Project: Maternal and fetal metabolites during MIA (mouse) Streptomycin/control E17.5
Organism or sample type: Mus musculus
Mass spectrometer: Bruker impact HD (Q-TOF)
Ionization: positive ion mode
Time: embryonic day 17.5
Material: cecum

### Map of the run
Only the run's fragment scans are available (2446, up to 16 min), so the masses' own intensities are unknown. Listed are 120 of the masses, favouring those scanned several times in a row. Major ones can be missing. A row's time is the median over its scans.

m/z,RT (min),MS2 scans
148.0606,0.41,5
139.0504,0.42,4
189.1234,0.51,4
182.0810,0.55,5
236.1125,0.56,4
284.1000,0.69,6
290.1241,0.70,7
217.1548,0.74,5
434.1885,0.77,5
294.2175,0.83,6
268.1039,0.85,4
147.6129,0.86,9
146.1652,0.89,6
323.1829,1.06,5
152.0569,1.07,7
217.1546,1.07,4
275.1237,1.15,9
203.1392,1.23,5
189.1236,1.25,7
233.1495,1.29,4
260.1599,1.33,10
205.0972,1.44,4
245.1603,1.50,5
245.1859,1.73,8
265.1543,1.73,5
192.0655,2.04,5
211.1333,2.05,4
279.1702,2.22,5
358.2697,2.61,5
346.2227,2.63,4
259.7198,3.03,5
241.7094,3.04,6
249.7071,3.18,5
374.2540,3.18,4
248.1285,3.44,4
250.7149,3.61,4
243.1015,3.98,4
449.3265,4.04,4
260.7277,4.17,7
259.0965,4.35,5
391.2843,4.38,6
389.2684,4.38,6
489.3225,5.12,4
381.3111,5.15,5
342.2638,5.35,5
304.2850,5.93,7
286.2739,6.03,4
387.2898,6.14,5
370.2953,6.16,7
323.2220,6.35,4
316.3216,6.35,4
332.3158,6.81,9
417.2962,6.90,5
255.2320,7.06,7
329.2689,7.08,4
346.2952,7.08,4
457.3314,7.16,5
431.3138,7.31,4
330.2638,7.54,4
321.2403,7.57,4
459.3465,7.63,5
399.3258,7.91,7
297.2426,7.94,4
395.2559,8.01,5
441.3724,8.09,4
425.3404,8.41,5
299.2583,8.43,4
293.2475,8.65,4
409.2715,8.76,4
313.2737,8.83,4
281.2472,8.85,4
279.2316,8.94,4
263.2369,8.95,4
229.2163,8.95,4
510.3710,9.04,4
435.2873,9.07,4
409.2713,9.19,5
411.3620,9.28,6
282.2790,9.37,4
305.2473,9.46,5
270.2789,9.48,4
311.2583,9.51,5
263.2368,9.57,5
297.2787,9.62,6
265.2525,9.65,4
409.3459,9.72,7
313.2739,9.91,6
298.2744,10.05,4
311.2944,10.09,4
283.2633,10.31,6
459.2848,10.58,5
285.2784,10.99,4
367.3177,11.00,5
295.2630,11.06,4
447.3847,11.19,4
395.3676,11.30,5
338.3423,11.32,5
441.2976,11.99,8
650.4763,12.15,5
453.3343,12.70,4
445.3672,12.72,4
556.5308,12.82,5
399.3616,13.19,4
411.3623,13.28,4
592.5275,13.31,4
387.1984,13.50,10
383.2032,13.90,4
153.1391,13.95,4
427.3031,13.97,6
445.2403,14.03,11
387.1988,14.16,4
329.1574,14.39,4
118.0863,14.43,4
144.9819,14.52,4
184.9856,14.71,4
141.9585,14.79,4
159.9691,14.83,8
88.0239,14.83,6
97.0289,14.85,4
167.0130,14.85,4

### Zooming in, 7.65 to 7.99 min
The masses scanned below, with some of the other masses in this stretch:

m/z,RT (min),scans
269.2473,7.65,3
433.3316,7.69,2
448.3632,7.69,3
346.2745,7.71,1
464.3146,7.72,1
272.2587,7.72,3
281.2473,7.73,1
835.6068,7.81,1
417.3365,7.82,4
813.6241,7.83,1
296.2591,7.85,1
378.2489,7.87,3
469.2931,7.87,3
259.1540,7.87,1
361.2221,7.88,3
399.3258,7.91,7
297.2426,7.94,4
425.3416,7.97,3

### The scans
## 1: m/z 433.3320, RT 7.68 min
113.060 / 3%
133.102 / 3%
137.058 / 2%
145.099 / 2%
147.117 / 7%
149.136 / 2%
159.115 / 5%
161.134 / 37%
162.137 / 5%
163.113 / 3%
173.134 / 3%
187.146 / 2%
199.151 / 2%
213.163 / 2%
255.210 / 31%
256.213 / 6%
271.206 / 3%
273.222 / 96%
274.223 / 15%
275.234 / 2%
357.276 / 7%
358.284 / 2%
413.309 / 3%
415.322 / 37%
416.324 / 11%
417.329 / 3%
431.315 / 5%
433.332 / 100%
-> C27H45O4+; most likely C27H44O4 as [M+H]+. No structure assigned. Confidence 0.96.
Fragment ions: 433.332 precursor; 415.322 C27H43O3+ loss of H2O; 273.222 C19H29O+; 255.210 C19H27+; 147.117 C11H15+

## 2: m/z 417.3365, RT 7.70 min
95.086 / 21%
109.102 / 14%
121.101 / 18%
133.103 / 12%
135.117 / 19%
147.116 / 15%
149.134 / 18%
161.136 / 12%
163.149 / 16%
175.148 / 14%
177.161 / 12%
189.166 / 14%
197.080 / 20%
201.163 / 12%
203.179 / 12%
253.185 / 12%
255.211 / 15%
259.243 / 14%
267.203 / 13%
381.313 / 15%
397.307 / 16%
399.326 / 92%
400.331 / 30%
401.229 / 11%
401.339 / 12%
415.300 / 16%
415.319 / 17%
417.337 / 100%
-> Composition C27H45O3+; not identified further. Confidence 1.00. Likely class: Steroids and steroid derivatives.
Fragment ions: 417.337 precursor; 399.326 C27H43O2+ loss of H2O; 259.243 C19H31+; 255.211 C19H27+; 203.179 C15H23+; 201.163 C15H21+; 175.148 C13H19+; 163.149 C12H19+; 147.116 C11H15+; 135.117 C10H15+; 121.101 C9H13+; 109.102 C8H13+; 95.086 C7H11+
Ranked candidates for C27H44O3 [M+H]+: 0.25 Calcitriol, C=C1C(=CC=C2CCCC3(C)C2CCC3C(C)CCCC(C)(C)O)CC(O)CC1O; 0.11 Secalciferol, C=C1CCC(O)CC1=CC=C1CCCC2(C)C1CCC2C(C)CCC(O)C(C)(C)O; 0.09 3-hydroxy-5-cholestenoic acid, CC(CCCC(C)C1CCC2C3CC=C4CC(O)CCC4(C)C3CCC12C)C(=O)O; 0.55 other

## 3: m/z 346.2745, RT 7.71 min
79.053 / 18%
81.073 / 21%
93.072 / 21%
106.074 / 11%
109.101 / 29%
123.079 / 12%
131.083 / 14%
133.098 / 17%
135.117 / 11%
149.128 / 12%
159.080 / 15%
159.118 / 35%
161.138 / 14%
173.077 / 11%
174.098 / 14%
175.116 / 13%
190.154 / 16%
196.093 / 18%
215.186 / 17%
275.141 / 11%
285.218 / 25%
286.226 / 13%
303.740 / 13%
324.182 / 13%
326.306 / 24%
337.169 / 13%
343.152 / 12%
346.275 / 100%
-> Ion formula probably C22H36NO2+. This spectrum alone may not be enough to confirm it. Much of the strong signal is not assigned to this ion.

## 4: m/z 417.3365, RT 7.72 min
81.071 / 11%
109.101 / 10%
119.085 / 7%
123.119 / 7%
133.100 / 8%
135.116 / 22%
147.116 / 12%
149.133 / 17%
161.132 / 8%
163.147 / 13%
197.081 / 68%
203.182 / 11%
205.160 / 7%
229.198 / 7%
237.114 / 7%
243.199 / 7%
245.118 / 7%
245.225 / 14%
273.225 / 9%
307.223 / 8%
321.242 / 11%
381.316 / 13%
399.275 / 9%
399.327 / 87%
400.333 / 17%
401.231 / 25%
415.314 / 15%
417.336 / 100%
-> Composition C27H45O3+; not identified further. Confidence 1.00. Likely class: Steroids and steroid derivatives.
Fragment ions: 417.336 precursor; 399.327 C27H43O2+ loss of H2O; 381.316 C27H41O+ loss of 2 H2O; 321.242 C20H33O3+ loss of C7H12; 163.147 C12H19+; 161.132 C12H17+; 149.133 C11H17+; 147.116 C11H15+; 135.116 C10H15+; 119.085 C9H11+; 109.101 C8H13+; 81.071 C6H9+

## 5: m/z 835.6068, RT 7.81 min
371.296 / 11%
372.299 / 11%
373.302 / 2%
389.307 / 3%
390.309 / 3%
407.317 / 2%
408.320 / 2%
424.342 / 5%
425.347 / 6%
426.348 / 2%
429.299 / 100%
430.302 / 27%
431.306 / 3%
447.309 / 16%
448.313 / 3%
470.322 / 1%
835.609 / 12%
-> Ion formula probably C50H84NaO8+. Confidence 0.69. Likely class: Steroids and steroid derivatives.
Fragment ions: 835.609 precursor; 447.309 C25H44NaO5+; 371.296 C25H39O2+

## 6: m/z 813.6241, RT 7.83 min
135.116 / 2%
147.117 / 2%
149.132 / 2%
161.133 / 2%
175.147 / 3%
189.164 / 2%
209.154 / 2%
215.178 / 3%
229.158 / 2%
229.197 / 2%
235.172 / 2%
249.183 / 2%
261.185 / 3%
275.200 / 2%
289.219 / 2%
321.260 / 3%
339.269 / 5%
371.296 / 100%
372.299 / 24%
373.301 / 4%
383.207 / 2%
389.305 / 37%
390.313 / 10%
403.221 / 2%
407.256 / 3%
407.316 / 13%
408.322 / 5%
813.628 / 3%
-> Composition C50H85O8+; not identified further. Confidence 1.00. Likely class: Steroids and steroid derivatives.
Fragment ions: 813.628 precursor; 407.316 C25H43O4+; 389.305 C25H41O3+; 371.296 C25H39O2+; 339.269 C24H35O+

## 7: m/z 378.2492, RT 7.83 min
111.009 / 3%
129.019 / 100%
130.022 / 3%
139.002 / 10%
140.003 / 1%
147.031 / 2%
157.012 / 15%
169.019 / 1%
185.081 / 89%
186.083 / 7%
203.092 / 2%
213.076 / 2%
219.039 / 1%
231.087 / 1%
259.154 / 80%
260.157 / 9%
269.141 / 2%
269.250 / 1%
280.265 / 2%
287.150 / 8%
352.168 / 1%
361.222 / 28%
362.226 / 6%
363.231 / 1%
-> [M+NH4]+ of C18H32O7, probably Tributyl citrate, CCCCOC(=O)CC(O)(CC(=O)OCCCC)C(=O)OCCCC. Confidence 0.72.
Fragment ions: 361.222 C18H33O7+ loss of NH3; 259.154 C13H23O5+; 185.081 C9H13O4+; 157.012 C6H5O5+; 129.019 C5H5O4+
Ranked candidates for C18H32O7 [M+NH4]+: 0.72 Tributyl citrate, CCCCOC(=O)CC(O)(CC(=O)OCCCC)C(=O)OCCCC; 0.08 dibutyl 2-(1-butylperoxyethenyl)-2-hydroxybutanedioate, C=C(OOCCCC)C(O)(CC(=O)OCCCC)C(=O)OCCCC; 0.07 tris(2-methylpropyl) 2-hydroxypropane-1,2,3-tricarboxylate, CC(C)COC(=O)CC(O)(CC(=O)OCC(C)C)C(=O)OCC(C)C; 0.04 CCCCOC(=O)CC(O)(CC(=O)OCC(C)C)C(=O)OCCCC; 0.03 tributyl 1-hydroxypropane-1,2,3-tricarboxylate, CCCCOC(=O)CC(C(=O)OCCCC)C(O)C(=O)OCCCC; 0.06 other

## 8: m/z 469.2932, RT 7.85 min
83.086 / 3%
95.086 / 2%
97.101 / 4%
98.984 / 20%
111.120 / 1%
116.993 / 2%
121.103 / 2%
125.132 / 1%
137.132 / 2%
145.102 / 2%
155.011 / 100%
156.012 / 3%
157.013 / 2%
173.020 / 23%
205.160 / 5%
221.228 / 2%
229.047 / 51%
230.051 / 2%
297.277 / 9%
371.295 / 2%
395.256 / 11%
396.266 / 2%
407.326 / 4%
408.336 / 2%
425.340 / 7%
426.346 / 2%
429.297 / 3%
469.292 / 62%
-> [M+H]+ of LPG O-16:1, C22H45O8P. Confidence 0.93.
Fragment ions: 469.292 precursor; 395.256 C19H40O6P+ loss of C3H6O2; 229.047 C6H14O7P+; 205.160 C14H21O+; 173.020 C3H10O6P+; 155.011 C3H8O5P+; 98.984 H4O4P+

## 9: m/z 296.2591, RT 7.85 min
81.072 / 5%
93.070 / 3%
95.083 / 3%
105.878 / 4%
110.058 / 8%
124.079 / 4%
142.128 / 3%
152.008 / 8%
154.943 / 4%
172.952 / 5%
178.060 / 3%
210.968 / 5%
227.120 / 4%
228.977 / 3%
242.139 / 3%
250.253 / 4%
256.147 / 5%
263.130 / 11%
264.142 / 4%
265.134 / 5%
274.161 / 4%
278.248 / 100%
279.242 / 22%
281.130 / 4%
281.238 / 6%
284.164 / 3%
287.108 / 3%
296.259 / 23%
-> Ion formula probably C18H34NO2+. Confidence 0.86.
Fragment ions: 296.259 precursor; 278.248 C18H32NO+ loss of H2O

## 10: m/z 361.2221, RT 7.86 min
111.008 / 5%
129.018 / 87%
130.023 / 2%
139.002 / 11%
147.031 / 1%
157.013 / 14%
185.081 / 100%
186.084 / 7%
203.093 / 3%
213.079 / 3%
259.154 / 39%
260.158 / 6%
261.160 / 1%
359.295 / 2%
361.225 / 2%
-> Elutes with scan 7, and the two masses fit one molecule, C18H32O7, as [M+NH4]+ there and [M+H]+ here. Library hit: Tributyl citrate; C18H32O7; [M+H]+; CCCCOC(=O)CC(O)(CC(=O)OCCCC)C(=O)OCCCC.
Fragment ions: 361.225 precursor; 259.154 C13H23O5+; 185.081 C9H13O4+; 157.013 C6H5O5+; 129.018 C5H5O4+; 111.008 C5H3O3+

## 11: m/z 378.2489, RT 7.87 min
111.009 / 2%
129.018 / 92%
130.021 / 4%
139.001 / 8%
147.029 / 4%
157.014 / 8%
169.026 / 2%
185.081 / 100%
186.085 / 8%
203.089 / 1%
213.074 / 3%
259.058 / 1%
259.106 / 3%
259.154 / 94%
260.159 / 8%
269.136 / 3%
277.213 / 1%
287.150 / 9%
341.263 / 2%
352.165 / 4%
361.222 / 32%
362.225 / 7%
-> [M+NH4]+ of C18H32O7, probably Tributyl citrate, CCCCOC(=O)CC(O)(CC(=O)OCCCC)C(=O)OCCCC. Confidence 0.72.
Fragment ions: 361.222 C18H33O7+ loss of NH3; 259.154 C13H23O5+; 185.081 C9H13O4+; 157.014 C6H5O5+; 147.029 C5H7O5+; 129.018 C5H5O4+
Ranked candidates for C18H32O7 [M+NH4]+: 0.72 Tributyl citrate, CCCCOC(=O)CC(O)(CC(=O)OCCCC)C(=O)OCCCC; 0.08 dibutyl 2-(1-butylperoxyethenyl)-2-hydroxybutanedioate, C=C(OOCCCC)C(O)(CC(=O)OCCCC)C(=O)OCCCC; 0.07 tris(2-methylpropyl) 2-hydroxypropane-1,2,3-tricarboxylate, CC(C)COC(=O)CC(O)(CC(=O)OCC(C)C)C(=O)OCC(C)C; 0.04 CCCCOC(=O)CC(O)(CC(=O)OCC(C)C)C(=O)OCCCC; 0.03 tributyl 1-hydroxypropane-1,2,3-tricarboxylate, CCCCOC(=O)CC(C(=O)OCCCC)C(O)C(=O)OCCCC; 0.06 other

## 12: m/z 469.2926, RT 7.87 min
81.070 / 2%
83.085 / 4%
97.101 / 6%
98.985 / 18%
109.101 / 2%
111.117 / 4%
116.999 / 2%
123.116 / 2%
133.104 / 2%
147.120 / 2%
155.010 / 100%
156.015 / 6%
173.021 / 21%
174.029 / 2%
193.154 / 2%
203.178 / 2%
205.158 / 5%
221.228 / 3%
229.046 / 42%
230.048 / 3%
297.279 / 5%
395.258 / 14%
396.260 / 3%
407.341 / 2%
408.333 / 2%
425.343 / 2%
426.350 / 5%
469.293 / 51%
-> [M+H]+ of LPG O-16:1, C22H45O8P. Confidence 0.92.
Fragment ions: 469.293 precursor; 297.279 C19H37O2+; 173.021 C3H10O6P+; 155.010 C3H8O5P+; 98.985 H4O4P+; 97.101 C7H13+

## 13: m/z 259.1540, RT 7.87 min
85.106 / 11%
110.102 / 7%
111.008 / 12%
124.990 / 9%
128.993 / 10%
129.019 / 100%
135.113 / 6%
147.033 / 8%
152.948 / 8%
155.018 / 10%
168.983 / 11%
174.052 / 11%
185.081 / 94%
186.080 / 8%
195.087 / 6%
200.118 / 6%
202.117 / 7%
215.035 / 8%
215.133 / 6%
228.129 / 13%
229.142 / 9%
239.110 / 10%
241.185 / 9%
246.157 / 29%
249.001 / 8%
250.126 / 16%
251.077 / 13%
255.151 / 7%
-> By mass alone: 135.113 C5H15N2O2+, 129.019 C5H5O4+.

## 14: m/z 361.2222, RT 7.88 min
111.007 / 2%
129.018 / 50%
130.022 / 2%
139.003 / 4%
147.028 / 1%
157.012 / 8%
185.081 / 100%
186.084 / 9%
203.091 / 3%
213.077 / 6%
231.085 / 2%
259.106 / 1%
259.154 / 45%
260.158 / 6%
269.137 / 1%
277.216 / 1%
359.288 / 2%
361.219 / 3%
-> Appears at about the same time as scan 7, and together they fit one molecule, C18H32O7, as [M+NH4]+ there and [M+H]+ here. Tributyl citrate, C18H32O7, [M+H]+, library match (level 2). SMILES CCCCOC(=O)CC(O)(CC(=O)OCCCC)C(=O)OCCCC Stereochemistry is not determined.
Fragment ions: 361.219 precursor; 259.154 C13H23O5+; 185.081 C9H13O4+; 157.012 C6H5O5+; 129.018 C5H5O4+; 111.007 C5H3O3+

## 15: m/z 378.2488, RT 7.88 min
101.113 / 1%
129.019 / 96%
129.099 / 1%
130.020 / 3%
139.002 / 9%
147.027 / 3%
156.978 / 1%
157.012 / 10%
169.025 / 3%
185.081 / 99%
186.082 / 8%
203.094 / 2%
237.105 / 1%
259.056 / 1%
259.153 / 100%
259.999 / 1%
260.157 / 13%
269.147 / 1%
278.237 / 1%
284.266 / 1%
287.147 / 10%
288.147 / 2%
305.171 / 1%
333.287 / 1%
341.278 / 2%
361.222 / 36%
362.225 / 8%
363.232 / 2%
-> [M+NH4]+ of C18H32O7, probably Tributyl citrate, CCCCOC(=O)CC(O)(CC(=O)OCCCC)C(=O)OCCCC. Confidence 0.71. Likely class: Carboxylic acids and derivatives.
Fragment ions: 361.222 C18H33O7+ loss of NH3; 259.153 C13H23O5+; 185.081 C9H13O4+; 129.019 C5H5O4+
Ranked candidates for C18H32O7 [M+NH4]+: 0.71 Tributyl citrate, CCCCOC(=O)CC(O)(CC(=O)OCCCC)C(=O)OCCCC; 0.08 dibutyl 2-(1-butylperoxyethenyl)-2-hydroxybutanedioate, C=C(OOCCCC)C(O)(CC(=O)OCCCC)C(=O)OCCCC; 0.07 tris(2-methylpropyl) 2-hydroxypropane-1,2,3-tricarboxylate, CC(C)COC(=O)CC(O)(CC(=O)OCC(C)C)C(=O)OCC(C)C; 0.04 CCCCOC(=O)CC(O)(CC(=O)OCC(C)C)C(=O)OCCCC; 0.03 tributyl 1-hydroxypropane-1,2,3-tricarboxylate, CCCCOC(=O)CC(C(=O)OCCCC)C(O)C(=O)OCCCC; 0.07 other

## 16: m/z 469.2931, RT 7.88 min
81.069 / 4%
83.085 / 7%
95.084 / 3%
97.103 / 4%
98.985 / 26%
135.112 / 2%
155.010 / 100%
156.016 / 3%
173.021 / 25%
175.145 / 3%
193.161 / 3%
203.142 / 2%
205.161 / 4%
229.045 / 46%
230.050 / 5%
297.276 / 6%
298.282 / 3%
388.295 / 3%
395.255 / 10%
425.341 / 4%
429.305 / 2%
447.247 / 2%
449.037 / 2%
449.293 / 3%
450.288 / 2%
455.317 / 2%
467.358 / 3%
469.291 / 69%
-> [M+H]+ of LPG O-16:1, C22H45O8P. Confidence 0.91.
Fragment ions: 469.291 precursor; 395.255 C19H40O6P+ loss of C3H6O2; 173.021 C3H10O6P+; 155.010 C3H8O5P+; 98.985 H4O4P+; 83.085 C6H11+

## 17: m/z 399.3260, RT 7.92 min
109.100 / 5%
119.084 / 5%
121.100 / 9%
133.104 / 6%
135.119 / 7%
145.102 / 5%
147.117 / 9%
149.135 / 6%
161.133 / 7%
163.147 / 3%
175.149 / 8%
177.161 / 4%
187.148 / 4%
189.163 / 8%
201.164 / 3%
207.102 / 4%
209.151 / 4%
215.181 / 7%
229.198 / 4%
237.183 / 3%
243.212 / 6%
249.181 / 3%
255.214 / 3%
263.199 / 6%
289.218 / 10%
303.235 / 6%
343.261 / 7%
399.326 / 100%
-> Composition C27H43O2+; not identified further.

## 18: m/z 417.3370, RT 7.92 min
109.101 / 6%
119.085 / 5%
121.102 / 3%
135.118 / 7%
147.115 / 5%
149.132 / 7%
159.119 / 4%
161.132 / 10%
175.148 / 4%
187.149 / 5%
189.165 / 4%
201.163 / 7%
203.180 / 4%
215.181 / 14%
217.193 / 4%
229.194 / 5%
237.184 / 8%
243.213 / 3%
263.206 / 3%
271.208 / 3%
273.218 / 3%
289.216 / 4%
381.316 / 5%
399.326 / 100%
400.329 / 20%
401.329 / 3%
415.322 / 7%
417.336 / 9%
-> Composition C27H45O3+; not identified further. Confidence 1.00. Likely class: Steroids and steroid derivatives.
Fragment ions: 417.336 precursor; 399.326 C27H43O2+ loss of H2O; 381.316 C27H41O+ loss of 2 H2O; 289.216 C19H29O2+; 237.184 C15H25O2+; 203.180 C15H23+; 175.148 C13H19+; 161.132 C12H17+; 149.132 C11H17+; 135.118 C10H15+; 119.085 C9H11+; 109.101 C8H13+
Ranked candidates: 0.15 3beta,7beta-Dihydroxy-5beta-cholestan-26-oic acid, CC(CCCC(C)C1CCC2C3C(O)CC4CC(O)CCC4(C)C3CCC12C)C(=O)O as [M+H-H2O]+; 0.05 3beta,12alpha-Dihydroxy-5beta-cholestan-26-oic acid, CC(CCCC(C)C1CCC2C3CCC4CC(O)CCC4(C)C3CC(O)C12C)C(=O)O as [M+H-H2O]+; 0.04 3-hydroxy-5-cholestenoic acid, CC(CCCC(C)C1CCC2C3CC=C4CC(O)CCC4(C)C3CCC12C)C(=O)O as [M+H]+; 0.76 other

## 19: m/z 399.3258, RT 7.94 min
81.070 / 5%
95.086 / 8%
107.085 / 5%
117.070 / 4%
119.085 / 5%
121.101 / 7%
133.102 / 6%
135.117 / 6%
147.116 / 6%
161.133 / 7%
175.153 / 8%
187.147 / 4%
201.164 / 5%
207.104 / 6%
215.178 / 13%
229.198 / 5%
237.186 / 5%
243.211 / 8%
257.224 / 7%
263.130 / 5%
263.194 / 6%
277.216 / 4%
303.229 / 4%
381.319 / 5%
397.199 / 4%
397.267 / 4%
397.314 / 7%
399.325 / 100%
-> Composition C27H43O2+; not identified further.

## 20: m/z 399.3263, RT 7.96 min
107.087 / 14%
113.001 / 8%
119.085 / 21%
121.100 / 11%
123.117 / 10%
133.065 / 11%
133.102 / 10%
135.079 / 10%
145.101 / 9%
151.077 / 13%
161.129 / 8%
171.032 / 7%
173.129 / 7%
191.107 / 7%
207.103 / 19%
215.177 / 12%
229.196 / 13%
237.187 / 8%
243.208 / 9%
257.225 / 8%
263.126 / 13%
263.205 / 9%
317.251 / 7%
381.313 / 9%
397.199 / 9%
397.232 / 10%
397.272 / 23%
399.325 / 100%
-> Ion formula probably C27H43O2+.

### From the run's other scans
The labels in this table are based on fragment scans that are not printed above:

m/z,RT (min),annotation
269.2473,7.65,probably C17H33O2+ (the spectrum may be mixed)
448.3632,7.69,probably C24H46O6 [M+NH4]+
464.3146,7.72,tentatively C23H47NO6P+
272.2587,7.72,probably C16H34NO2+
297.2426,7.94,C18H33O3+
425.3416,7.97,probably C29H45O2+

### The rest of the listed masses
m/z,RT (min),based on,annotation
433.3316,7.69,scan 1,probably C27H44O4 [M+H]+
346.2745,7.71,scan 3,tentatively C22H36NO2+ (the spectrum may be mixed)
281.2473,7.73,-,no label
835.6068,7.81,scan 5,tentatively C50H84NaO8+
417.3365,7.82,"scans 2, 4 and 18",C27H45O3+
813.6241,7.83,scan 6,C50H85O8+
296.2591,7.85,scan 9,tentatively C18H34NO2+
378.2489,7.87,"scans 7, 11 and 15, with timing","probably [M+NH4]+ of the molecule that gives 361.2221 (putatively Tributyl citrate), usually a lab contaminant"
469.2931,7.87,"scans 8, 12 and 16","LPG O-16:1, C22H45O8P [M+H]+"
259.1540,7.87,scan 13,no label
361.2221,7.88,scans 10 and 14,"putatively Tributyl citrate, C18H32O7 [M+H]+, usually a lab contaminant"
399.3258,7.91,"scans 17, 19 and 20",probably C27H43O2+

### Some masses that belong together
- At 7.88 min, 2 masses probably come from one molecule, putatively Tributyl citrate (C18H32O7), usually a lab contaminant: 361.2221 [M+H]+ and 378.2489 [M+NH4]+.